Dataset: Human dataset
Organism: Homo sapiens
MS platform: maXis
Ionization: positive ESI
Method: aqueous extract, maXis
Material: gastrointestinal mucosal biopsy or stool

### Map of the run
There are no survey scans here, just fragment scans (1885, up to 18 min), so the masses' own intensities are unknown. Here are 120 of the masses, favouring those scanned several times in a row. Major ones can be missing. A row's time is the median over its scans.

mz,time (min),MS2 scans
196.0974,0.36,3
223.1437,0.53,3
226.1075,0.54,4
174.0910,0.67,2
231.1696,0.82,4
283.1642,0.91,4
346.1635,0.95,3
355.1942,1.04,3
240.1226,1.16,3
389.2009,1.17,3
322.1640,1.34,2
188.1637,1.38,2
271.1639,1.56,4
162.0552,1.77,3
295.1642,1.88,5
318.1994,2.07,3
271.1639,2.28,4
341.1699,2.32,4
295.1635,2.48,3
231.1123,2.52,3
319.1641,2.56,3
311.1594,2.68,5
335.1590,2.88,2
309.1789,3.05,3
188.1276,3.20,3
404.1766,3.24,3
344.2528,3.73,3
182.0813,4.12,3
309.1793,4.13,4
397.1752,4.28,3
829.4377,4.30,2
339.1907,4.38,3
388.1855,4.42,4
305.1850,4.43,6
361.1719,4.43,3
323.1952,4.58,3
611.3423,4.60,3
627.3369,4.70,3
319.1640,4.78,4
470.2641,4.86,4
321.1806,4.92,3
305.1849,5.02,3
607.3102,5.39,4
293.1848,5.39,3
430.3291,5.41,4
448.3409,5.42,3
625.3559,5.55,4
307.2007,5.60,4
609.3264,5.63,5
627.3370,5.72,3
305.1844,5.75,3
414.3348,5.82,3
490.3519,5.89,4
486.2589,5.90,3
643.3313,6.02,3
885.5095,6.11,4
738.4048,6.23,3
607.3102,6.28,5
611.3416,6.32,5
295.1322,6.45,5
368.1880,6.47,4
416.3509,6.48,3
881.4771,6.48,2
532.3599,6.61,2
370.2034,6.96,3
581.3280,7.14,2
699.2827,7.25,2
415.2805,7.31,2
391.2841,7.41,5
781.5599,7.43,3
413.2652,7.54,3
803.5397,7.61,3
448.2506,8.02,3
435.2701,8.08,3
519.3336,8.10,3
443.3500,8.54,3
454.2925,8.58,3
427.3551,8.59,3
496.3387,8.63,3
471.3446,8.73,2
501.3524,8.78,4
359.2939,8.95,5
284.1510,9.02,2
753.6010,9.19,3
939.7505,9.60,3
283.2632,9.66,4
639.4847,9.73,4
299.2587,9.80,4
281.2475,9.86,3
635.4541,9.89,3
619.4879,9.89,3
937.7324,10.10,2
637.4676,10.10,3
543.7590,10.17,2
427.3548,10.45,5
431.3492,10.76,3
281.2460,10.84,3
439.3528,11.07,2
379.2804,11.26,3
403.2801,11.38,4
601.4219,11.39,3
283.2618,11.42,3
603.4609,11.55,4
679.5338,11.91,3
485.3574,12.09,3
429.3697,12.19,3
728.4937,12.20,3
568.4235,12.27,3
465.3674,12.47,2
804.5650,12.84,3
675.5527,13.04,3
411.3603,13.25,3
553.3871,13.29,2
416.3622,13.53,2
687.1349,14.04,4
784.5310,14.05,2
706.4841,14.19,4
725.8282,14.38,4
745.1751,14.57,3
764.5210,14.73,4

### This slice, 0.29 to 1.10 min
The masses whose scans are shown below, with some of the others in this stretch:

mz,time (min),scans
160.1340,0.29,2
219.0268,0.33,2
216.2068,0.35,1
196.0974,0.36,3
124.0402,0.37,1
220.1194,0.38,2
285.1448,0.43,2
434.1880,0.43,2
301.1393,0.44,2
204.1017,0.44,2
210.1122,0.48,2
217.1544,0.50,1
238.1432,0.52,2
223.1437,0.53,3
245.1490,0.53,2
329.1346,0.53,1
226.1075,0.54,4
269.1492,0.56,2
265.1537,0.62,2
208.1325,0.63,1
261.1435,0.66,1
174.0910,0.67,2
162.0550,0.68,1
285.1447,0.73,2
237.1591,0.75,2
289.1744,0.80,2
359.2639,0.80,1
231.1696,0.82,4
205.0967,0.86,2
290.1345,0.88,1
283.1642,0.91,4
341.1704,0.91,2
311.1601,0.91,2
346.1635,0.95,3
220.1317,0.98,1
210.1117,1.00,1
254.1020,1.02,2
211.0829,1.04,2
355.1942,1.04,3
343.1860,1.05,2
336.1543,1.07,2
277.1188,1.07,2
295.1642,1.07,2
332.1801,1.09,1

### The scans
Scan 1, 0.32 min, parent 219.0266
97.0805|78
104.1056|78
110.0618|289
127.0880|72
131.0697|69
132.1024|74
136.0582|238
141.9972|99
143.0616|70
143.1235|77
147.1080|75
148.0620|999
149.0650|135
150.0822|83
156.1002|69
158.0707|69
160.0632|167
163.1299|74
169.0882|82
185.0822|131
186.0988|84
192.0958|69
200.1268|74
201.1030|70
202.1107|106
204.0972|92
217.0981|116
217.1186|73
No confident match or formula.

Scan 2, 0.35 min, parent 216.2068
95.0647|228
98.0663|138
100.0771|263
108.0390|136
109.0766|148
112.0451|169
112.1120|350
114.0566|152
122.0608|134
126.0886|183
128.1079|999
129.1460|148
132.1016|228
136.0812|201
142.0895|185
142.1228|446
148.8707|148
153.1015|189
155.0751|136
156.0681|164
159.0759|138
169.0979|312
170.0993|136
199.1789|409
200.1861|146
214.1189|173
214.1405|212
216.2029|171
Tentative composition C11H26N3O+. Much of the strong signal is not assigned to this ion.

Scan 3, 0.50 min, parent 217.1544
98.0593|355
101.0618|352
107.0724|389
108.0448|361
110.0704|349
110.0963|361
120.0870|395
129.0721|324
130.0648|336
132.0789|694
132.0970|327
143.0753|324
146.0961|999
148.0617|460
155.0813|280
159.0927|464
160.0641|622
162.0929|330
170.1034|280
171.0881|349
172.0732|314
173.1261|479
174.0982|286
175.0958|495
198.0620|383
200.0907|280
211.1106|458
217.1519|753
Fragments with one fitting formula: 110.0963 C7H12N+.

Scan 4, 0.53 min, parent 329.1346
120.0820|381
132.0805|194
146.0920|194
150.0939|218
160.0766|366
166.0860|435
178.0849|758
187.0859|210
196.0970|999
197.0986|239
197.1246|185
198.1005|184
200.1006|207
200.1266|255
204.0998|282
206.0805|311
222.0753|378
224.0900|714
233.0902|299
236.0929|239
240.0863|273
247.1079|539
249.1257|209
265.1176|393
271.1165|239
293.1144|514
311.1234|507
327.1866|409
Likely formula C14H20N2O7 ([M+H]+, ion C14H21N2O7+). This scan alone may not settle the call. (p = 0.72).
Peak formulas, by exact mass: 132.0805 = C9H10N+ (loss of C5H11NO7); 160.0766 = C10H10NO+ (loss of C4H11NO6); 166.0860 = C9H12NO2+ (loss of C5H9NO5); 187.0859 = C11H11N2O+; 196.0970 = C10H14NO3+ (loss of C4H7NO4); 206.0805 = C11H12NO3+ (loss of C3H9NO4); 222.0753 = C11H12NO4+ (loss of C3H9NO3); 236.0929 = C12H14NO4+ (loss of C2H7NO3); 240.0863 = C11H14NO5+ (loss of C3H7NO2); 247.1079 = C13H15N2O3+; 265.1176 = C13H17N2O4+ (loss of CH2O2 + H2O); 271.1165 = C13H19O6+ (loss of CH2N2O); 293.1144 = C14H17N2O5+ (loss of 2 H2O); 311.1234 = C14H19N2O6+ (loss of H2O)

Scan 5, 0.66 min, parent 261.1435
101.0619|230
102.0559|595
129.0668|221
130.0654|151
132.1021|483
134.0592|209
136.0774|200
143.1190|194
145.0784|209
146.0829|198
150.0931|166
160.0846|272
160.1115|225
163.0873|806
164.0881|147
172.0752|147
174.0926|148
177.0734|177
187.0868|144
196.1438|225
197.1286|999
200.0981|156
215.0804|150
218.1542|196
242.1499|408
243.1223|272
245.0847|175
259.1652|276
Tentative composition C11H21N2O5+.

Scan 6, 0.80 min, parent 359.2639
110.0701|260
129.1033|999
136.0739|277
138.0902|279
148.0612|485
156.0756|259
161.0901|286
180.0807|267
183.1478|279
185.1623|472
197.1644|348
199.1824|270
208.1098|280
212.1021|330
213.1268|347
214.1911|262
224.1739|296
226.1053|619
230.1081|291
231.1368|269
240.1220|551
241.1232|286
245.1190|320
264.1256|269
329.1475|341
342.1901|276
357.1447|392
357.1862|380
Fragments with one fitting formula: 129.1033 C6H13N2O+.

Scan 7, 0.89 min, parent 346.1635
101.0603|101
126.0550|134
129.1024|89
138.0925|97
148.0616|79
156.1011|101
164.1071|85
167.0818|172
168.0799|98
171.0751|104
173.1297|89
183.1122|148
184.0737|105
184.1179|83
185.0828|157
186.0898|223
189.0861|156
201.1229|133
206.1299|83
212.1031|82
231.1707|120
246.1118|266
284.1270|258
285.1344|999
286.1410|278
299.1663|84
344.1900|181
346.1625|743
Likely formula C19H23NO5 ([M+H]+, ion C19H24NO5+). (p = 0.76).
Peak formulas, by exact mass: 101.0603 = C5H9O2+; 126.0550 = C6H8NO2+; 156.1011 = C8H14NO2+ (loss of C11H10O3); 164.1071 = C10H14NO+ (loss of C9H10O4); 168.0799 = C12H10N+ (loss of C7H14O5); 185.0828 = C12H11NO+•; 246.1118 = C14H16NO3+ (loss of C5H8O2); 284.1270 = C17H18NO3+ (loss of C2H6O2); 285.1344 = C17H19NO3+•; 346.1625 = C19H24NO5+ precursor

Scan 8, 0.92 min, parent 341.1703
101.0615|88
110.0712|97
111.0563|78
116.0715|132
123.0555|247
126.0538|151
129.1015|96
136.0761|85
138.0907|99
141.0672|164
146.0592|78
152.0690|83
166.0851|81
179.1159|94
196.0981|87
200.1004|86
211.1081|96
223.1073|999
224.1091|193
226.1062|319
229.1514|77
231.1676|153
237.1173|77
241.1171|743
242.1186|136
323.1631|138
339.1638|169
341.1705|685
Likely formula C16H24N2O6 ([M+H]+, ion C16H25N2O6+). This scan alone may not settle the call. (p = 0.79).
Peak formulas, by exact mass: 111.0563 = C5H7N2O+; 116.0715 = C5H10NO2+; 123.0555 = C6H7N2O+; 129.1015 = C6H13N2O+; 136.0761 = C8H10NO+; 138.0907 = C8H12NO+; 146.0592 = C9H8NO+ (loss of C7H17NO5); 196.0981 = C10H14NO3+ (loss of C6H11NO3); 211.1081 = C10H15N2O3+ (loss of C6H10O3); 223.1073 = C11H15N2O3+ (loss of C5H10O3); 226.1062 = C11H16NO4+ (loss of C5H9NO2); 241.1171 = C11H17N2O4+ (loss of C5H8O2)

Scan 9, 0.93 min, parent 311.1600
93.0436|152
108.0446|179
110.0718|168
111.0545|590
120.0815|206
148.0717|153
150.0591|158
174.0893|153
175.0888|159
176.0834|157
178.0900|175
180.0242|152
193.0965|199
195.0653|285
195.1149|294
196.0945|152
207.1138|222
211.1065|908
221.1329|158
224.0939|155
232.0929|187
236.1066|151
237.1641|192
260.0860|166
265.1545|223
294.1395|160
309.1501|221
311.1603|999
Likely formula C15H22N2O5 ([M+H]+, ion C15H23N2O5+). This scan alone may not settle the call. (p = 0.72).
Peak formulas, by exact mass: 108.0446 = C6H6NO+; 111.0545 = C5H7N2O+; 120.0815 = C8H10N+ (loss of C7H13NO5); 176.0834 = C11H12O2+•; 193.0965 = C10H13N2O2+ (loss of C5H10O3); 195.0653 = C10H11O4+ (loss of C5H12N2O); 207.1138 = C11H15N2O2+ (loss of C4H8O3); 211.1065 = C10H15N2O3+ (loss of C5H8O2); 224.0939 = C14H12N2O+•; 265.1545 = C14H21N2O3+ (loss of CH2O2); 311.1603 = C15H23N2O5+ precursor

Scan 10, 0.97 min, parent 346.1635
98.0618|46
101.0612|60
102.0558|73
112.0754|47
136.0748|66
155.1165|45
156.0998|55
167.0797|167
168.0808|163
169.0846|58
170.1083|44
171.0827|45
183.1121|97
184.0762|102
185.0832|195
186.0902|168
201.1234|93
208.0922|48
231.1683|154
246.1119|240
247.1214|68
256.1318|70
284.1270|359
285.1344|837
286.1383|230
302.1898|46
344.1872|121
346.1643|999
Tentative composition C19H24NO5+. This scan alone may not settle the call. (p = 0.84).
Candidates for C19H23NO5 [M+H]+, with the chance of each: Tretoquinol, COc1cc(CC2NCCc3cc(O)c(O)cc32)cc(OC)c1OC, p=0.13; COC(=O)C12CCC(=O)c3ccc(C)c(c31)N(C(=O)OC(C)(C)C)C2, p=0.04; not listed, p=0.83
Peak formulas, by exact mass: 102.0558 = C4H8NO2+; 112.0754 = C6H10NO+; 136.0748 = C8H10NO+; 168.0808 = C12H10N+ (loss of C7H14O5); 184.0762 = C12H10NO+ (loss of C7H14O4); 185.0832 = C12H11NO+•; 186.0902 = C12H12NO+ (loss of C7H12O4); 246.1119 = C14H16NO3+ (loss of C5H8O2); 256.1318 = C16H18NO2+ (loss of C3H6O3); 284.1270 = C17H18NO3+ (loss of C2H6O2); 285.1344 = C17H19NO3+•; 346.1643 = C19H24NO5+ precursor

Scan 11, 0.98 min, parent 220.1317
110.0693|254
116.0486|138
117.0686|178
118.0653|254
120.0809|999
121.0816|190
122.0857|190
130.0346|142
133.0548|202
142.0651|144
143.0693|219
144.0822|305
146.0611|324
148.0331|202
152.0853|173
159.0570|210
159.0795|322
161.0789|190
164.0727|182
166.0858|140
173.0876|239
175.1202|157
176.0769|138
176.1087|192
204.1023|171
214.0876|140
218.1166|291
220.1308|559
Ranked ion formulas (unconfirmed): C13H18NO2+, score 0.30. Fragments with one fitting formula: 120.0809 C8H10N+, 118.0653 C8H8N+.

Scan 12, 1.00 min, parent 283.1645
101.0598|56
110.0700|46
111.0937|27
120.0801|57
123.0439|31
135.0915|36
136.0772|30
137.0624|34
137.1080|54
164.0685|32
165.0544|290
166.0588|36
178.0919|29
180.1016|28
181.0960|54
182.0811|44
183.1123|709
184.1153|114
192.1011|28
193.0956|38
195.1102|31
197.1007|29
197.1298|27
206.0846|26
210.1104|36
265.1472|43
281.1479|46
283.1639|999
Tentative composition C14H23N2O4+. (p = 0.58).
Peak formulas, by exact mass: 101.0598 = C5H9O2+ (loss of C9H14N2O2); 120.0801 = C8H10N+ (loss of C6H13NO4); 123.0439 = C7H7O2+ (loss of C7H16N2O2); 135.0915 = C8H11N2+ (loss of C6H12O4); 137.1080 = C8H13N2+ (loss of C6H10O4); 165.0544 = C9H9O3+ (loss of C5H14N2O); 182.0811 = C9H12NO3+ (loss of C5H11NO); 183.1123 = C9H15N2O2+ (loss of C5H8O2); 283.1639 = C14H23N2O4+ precursor

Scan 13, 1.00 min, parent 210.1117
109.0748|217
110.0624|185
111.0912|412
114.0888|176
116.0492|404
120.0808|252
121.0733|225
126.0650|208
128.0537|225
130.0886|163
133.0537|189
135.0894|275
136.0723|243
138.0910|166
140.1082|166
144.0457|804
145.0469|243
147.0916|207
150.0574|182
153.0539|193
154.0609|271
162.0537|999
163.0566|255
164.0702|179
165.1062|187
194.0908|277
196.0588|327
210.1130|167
Composition C11H16NO3+; not identified further. This scan alone may not settle the call. Much of the strong signal is not assigned to this ion.

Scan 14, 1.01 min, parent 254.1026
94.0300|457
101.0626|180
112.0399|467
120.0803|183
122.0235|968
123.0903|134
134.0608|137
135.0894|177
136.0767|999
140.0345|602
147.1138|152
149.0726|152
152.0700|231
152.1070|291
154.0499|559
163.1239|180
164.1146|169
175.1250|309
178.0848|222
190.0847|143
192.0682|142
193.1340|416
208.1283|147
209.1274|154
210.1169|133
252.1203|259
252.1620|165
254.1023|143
Likely formula C12H15NO5 ([M+H]+, ion C12H16NO5+). This scan alone may not settle the call. (p = 0.73).
Peak formulas, by exact mass: 112.0399 = C5H6NO2+ (loss of C7H10O3); 120.0803 = C8H10N+ (loss of C4H6O5); 122.0235 = C6H4NO2+ (loss of C6H12O3); 134.0608 = C8H8NO+ (loss of C4H8O4); 136.0767 = C8H10NO+ (loss of C4H6O4); 140.0345 = C6H6NO3+ (loss of C6H10O2); 152.0700 = C8H10NO2+ (loss of C4H6O3); 152.1070 = C9H14NO+ (loss of C3H2O4); 154.0499 = C7H8NO3+ (loss of C5H8O2); 254.1023 = C12H16NO5+ precursor

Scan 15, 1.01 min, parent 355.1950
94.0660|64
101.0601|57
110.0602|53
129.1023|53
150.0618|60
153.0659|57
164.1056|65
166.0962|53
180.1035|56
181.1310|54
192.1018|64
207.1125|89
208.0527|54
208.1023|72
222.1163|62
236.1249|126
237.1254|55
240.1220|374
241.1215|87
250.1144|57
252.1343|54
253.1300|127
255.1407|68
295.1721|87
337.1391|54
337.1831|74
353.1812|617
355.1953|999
Fragments with one fitting formula: 101.0601 C5H9O2+, 94.0660 C6H8N+.

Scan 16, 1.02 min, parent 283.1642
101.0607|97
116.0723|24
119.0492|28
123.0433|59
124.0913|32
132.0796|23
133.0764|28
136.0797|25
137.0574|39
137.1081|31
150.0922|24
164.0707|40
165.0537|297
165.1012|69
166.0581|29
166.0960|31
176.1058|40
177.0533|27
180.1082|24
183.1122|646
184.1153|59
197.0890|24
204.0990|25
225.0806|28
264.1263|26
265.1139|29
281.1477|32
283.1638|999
Likely formula C14H22N2O4 ([M+H]+, ion C14H23N2O4+). This scan alone may not settle the call. (p = 0.74).
Peak formulas, by exact mass: 101.0607 = C5H9O2+ (loss of C9H14N2O2); 119.0492 = C8H7O+ (loss of C6H16N2O3); 123.0433 = C7H7O2+ (loss of C7H16N2O2); 133.0764 = C8H9N2+ (loss of C6H14O4); 137.1081 = C8H13N2+ (loss of C6H10O4); 164.0707 = C9H10NO2+ (loss of C5H13NO2); 165.0537 = C9H9O3+ (loss of C5H14N2O); 165.1012 = C9H13N2O+ (loss of C5H10O3); 183.1122 = C9H15N2O2+ (loss of C5H8O2); 283.1638 = C14H23N2O4+ precursor

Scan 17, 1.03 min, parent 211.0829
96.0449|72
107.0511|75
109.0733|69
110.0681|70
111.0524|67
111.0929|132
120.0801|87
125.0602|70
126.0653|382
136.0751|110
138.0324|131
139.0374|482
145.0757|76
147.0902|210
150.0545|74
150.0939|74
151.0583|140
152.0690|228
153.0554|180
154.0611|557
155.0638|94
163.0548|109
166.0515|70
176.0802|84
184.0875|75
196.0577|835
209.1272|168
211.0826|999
Likely formula C8H10N4O3 ([M+H]+, ion C8H11N4O3+).

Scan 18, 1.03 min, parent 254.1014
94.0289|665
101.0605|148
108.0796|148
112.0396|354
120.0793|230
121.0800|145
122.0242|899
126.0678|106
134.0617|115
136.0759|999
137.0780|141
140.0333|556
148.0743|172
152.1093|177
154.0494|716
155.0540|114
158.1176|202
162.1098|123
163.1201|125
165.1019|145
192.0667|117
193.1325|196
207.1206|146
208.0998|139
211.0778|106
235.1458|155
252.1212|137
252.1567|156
Likely formula C12H15NO5 ([M+H]+, ion C12H16NO5+). (p = 0.84).
Peak formulas, by exact mass: 94.0289 = C5H4NO+ (loss of C7H12O4); 101.0605 = C5H9O2+ (loss of C7H7NO3); 112.0396 = C5H6NO2+ (loss of C7H10O3); 122.0242 = C6H4NO2+ (loss of C6H12O3); 136.0759 = C8H10NO+ (loss of C4H6O4); 140.0333 = C6H6NO3+ (loss of C6H10O2); 154.0494 = C7H8NO3+ (loss of C5H8O2); 192.0667 = C10H10NO3+ (loss of C2H6O2)

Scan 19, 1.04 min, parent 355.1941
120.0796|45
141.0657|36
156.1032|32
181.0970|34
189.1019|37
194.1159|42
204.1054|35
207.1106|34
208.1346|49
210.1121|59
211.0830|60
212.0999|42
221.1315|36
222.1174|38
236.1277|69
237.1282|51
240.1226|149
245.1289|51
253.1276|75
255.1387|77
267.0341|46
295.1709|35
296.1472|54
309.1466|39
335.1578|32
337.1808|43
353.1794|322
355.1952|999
Fragments with one fitting formula: 141.0657 C6H9N2O2+.

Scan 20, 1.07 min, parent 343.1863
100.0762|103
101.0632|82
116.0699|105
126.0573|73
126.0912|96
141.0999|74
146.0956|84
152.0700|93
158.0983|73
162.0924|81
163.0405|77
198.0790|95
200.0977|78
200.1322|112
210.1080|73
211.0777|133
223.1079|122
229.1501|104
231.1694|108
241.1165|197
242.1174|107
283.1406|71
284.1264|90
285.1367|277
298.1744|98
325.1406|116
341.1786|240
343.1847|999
Fragments with one fitting formula: 116.0699 C5H10NO2+, 100.0762 C5H10NO+.

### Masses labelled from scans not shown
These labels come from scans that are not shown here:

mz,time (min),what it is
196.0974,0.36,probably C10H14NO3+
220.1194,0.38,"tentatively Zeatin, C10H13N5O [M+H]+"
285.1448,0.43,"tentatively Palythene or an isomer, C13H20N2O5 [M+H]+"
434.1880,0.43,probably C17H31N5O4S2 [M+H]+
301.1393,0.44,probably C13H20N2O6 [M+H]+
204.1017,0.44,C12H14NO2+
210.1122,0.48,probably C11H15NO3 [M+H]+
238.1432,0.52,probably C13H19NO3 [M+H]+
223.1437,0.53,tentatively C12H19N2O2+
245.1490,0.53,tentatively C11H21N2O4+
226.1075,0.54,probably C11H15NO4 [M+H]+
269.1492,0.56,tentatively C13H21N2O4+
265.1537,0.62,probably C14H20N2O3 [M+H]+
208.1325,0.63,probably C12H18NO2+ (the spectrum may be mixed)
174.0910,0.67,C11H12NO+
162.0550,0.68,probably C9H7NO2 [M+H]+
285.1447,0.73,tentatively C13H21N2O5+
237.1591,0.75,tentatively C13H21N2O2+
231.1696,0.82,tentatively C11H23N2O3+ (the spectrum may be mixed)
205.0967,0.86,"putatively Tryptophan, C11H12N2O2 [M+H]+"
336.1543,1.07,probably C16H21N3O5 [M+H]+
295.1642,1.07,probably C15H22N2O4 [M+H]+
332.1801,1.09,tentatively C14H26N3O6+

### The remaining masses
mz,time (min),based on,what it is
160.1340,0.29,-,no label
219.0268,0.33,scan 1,no label
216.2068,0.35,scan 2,tentatively C11H26N3O+ (the spectrum may be mixed)
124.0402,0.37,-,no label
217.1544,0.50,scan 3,no label
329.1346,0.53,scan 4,probably C14H20N2O7 [M+H]+
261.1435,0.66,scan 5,tentatively C11H21N2O5+
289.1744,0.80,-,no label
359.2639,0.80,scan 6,no label
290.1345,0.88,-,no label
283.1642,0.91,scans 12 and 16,probably C14H22N2O4 [M+H]+
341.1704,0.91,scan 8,probably C16H24N2O6 [M+H]+
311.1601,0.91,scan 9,probably C15H22N2O5 [M+H]+
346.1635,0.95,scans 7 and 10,probably C19H23NO5 [M+H]+
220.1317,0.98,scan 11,no label
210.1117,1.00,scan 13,probably C11H16NO3+ (the spectrum may be mixed)
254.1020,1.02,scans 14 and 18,probably C12H15NO5 [M+H]+
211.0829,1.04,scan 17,probably C8H10N4O3 [M+H]+
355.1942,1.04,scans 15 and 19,no label
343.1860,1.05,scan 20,no label
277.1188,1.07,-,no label